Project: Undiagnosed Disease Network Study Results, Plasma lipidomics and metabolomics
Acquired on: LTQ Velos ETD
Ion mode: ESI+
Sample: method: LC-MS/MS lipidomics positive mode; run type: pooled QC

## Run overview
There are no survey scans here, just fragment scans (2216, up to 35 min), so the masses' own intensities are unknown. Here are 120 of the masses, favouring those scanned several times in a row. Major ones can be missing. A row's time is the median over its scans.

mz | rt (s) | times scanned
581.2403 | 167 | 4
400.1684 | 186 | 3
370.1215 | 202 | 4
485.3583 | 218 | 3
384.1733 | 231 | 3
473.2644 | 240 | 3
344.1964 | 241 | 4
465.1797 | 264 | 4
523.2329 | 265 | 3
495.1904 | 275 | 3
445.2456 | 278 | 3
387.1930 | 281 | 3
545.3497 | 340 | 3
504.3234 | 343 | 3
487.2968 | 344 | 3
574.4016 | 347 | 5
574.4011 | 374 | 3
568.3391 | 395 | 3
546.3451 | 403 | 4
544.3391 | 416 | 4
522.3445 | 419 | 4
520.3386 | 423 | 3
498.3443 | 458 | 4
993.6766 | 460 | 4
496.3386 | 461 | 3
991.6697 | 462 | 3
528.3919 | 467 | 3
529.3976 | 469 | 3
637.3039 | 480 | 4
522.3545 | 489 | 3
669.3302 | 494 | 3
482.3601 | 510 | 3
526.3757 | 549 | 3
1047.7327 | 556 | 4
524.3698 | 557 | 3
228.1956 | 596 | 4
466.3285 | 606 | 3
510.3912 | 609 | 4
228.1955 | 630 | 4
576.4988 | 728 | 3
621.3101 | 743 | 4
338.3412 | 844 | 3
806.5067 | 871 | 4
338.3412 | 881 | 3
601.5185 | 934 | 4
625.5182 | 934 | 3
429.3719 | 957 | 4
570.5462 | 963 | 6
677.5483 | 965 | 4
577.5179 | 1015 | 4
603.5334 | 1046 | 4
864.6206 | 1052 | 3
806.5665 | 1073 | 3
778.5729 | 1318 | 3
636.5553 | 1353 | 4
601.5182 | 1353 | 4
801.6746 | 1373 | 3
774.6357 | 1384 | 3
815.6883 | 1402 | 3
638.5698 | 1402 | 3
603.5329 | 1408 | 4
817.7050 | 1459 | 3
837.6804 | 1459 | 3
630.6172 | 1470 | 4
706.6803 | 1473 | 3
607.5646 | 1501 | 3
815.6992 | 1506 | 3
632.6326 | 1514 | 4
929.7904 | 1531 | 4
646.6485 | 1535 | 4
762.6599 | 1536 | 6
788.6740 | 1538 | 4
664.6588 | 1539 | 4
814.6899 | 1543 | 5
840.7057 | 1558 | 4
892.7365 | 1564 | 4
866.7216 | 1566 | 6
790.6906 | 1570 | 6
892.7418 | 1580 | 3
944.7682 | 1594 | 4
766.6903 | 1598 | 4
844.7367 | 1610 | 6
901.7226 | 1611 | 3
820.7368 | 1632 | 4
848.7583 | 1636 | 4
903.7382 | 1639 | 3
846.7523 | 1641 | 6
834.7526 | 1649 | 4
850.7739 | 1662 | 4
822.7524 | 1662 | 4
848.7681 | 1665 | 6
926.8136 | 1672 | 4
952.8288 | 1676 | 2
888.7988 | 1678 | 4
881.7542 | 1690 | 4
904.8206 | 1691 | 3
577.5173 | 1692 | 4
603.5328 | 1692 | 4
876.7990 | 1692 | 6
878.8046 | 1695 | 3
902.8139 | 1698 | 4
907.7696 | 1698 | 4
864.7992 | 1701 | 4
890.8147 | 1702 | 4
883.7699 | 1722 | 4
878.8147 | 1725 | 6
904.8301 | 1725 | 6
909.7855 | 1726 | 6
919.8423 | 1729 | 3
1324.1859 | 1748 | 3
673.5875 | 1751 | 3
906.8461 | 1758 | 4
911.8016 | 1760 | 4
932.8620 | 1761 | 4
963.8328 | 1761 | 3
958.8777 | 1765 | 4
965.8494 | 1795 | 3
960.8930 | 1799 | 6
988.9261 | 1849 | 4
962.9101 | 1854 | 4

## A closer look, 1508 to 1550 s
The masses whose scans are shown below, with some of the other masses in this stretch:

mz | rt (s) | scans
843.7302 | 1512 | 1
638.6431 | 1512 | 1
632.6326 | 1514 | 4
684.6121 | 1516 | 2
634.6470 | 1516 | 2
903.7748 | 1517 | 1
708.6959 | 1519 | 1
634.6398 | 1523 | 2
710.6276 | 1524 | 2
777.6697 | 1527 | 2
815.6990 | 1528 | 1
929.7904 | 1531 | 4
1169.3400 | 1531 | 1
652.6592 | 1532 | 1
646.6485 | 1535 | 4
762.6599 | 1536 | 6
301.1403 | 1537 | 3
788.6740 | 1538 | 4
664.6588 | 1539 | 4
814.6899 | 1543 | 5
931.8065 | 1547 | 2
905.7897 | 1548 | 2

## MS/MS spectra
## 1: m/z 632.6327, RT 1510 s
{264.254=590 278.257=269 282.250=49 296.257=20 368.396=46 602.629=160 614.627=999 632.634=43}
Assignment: The ion is C42H82NO2+. This scan alone may not settle the call.

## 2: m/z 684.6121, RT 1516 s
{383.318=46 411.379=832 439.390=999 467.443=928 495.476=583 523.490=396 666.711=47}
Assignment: The ion is C41H82NO6+. This scan alone may not settle the call.

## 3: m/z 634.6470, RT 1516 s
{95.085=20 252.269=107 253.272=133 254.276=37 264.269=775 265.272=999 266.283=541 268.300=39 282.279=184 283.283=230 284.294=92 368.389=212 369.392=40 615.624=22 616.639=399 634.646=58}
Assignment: Best ion formula, uncertain: C42H84NO2+. Confidence 0.59.
Possible structures for C42H83NO2 [M+H]+ (probability): N-[(E,2S,3R)-3-hydroxyoctadec-4-en-2-yl]tetracosanamide, CCCCCCCCCCCCCC=CC(O)C(C)NC(=O)CCCCCCCCCCCCCCCCCCCCCCC, p=0.12 | CCCCCCCCCCCCCC=CC(O)CCNC(=O)CCCCCCCCCCCCCCCCCCCCCCC (in silico), p=0.05 | CCCCCCCCCCCCCC=CCC(CO)NC(=O)CCCCCCCCCCCCCCCCCCCCCCC (in silico), p=0.03 | something else, p=0.80
Peak assignments: 252.269: C17H34N+ | 264.269: C18H34N+ | 266.283: C18H36N+ | 282.279: C18H36NO+ | 284.294: C18H38NO+ | 368.389: C24H50NO+ | 616.639: C42H82NO+ (H2O lost) | 634.646: precursor

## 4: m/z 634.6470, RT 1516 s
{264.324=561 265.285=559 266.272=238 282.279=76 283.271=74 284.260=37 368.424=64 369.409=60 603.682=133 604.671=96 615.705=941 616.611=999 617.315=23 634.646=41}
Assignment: Best ion formula, uncertain: C42H84NO2+. This scan alone may not settle the call. Some main peaks are unassigned, so the spectrum may be mixed.

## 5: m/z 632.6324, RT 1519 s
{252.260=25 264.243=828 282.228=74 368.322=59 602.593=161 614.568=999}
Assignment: Best ion formula, uncertain: C42H82NO2+. This scan alone may not settle the call. Some main peaks are unassigned, so the spectrum may be mixed.

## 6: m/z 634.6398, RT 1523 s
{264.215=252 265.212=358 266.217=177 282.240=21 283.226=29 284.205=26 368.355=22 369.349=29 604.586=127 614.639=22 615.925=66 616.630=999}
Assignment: Best ion formula, uncertain: C42H82NO2+. The selected precursor is its M+2 isotope peak.

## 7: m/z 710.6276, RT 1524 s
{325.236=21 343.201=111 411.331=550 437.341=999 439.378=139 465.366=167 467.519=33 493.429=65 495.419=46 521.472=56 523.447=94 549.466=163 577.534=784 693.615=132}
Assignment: The ion is C43H84NO6+.

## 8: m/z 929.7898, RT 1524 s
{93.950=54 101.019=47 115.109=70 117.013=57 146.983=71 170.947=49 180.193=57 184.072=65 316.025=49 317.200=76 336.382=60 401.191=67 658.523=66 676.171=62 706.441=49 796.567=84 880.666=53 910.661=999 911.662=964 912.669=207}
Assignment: Best ion formula, uncertain: C57H105N2O7+. This ion alone may not settle the call.

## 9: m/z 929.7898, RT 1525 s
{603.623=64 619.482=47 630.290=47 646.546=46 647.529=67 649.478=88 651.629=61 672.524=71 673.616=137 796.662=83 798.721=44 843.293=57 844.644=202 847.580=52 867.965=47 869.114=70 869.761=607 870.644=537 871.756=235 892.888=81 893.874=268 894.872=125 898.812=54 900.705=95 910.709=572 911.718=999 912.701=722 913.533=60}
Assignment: Best ion formula, uncertain: C57H105N2O7+. This ion alone may not settle the call.

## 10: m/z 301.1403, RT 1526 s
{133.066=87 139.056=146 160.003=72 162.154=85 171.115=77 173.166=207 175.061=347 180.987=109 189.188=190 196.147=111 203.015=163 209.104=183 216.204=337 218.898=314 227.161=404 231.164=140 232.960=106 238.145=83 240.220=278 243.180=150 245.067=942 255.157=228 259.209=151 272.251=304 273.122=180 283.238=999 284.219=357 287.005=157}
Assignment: Best ion formula, uncertain: C16H22NaO4+. This scan alone may not settle the call. Some main peaks are unassigned, so the spectrum may be mixed.

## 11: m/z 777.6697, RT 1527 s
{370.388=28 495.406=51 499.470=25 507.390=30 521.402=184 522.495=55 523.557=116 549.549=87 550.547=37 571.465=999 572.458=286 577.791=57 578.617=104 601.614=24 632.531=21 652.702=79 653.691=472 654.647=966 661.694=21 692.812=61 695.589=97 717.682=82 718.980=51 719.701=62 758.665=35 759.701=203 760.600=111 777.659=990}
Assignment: Best ion formula, uncertain: C47H89N2O6+. This ion alone may not settle the call.

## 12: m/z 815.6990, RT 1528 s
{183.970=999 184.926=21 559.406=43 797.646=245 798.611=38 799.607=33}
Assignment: Best ion formula, uncertain: C47H96N2O6P+. This scan alone may not settle the call. Some main peaks are unassigned, so the spectrum may be mixed.

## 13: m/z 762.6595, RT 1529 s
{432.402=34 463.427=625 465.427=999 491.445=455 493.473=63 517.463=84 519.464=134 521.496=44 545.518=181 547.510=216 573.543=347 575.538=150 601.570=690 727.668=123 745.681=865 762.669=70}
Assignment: Best ion formula, uncertain: C47H88NO6+. This scan alone may not settle the call.

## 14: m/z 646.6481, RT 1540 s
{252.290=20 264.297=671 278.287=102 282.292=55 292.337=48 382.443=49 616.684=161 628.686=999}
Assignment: The ion is C43H84NO2+. This scan alone may not settle the call. Some main peaks are unassigned, so the spectrum may be mixed.

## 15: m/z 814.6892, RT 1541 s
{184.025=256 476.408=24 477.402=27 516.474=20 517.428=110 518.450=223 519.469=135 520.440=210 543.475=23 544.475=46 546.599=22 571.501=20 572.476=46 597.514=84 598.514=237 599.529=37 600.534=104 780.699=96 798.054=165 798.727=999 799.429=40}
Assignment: Best ion formula, uncertain: C51H92NO6+.

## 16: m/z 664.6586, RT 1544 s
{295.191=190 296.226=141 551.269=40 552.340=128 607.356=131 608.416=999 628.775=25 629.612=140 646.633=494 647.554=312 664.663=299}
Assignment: The ion is C43H86NO3+. This scan alone may not settle the call. Some main peaks are unassigned, so the spectrum may be mixed.

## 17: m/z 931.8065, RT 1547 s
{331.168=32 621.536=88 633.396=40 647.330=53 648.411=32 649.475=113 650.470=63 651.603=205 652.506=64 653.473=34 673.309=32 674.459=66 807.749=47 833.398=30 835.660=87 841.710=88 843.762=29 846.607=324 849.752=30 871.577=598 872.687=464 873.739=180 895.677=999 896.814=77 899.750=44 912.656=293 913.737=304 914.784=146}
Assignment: Best ion formula, uncertain: C57H107N2O7+. This ion alone may not settle the call.

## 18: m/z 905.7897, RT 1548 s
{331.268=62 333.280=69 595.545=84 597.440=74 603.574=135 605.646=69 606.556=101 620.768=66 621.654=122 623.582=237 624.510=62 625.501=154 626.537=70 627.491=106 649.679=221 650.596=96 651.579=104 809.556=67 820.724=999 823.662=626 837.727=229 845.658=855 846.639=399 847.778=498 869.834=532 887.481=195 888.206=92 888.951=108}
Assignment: Best ion formula, uncertain: C55H105N2O7+. This ion alone may not settle the call.

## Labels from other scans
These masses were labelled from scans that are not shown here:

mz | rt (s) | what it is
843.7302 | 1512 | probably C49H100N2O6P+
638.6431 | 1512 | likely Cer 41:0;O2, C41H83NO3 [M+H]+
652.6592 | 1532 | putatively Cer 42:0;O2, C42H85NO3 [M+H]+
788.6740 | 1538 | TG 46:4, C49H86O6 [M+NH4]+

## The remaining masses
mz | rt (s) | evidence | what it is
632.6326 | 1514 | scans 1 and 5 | probably C42H82NO2+
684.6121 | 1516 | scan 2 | probably C41H82NO6+
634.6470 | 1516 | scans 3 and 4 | tentatively C42H84NO2+
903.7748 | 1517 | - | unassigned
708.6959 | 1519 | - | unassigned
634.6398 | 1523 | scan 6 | perhaps an isotope peak of C42H82NO2+
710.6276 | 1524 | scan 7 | probably C43H84NO6+
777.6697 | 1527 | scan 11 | tentatively C47H89N2O6+
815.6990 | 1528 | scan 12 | tentatively C47H96N2O6P+ (the spectrum may be mixed)
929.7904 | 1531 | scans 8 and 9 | tentatively C57H105N2O7+
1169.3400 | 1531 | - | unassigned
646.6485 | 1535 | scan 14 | probably C43H84NO2+ (the spectrum may be mixed)
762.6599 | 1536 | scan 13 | tentatively C47H88NO6+
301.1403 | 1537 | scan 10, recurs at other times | tentatively C16H22NaO4+ (the spectrum may be mixed) (perhaps background, or a peak's tail)
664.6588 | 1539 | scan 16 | probably C43H86NO3+ (the spectrum may be mixed)
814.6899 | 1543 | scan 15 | tentatively C51H92NO6+
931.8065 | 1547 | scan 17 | tentatively C57H107N2O7+
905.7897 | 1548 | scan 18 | tentatively C55H105N2O7+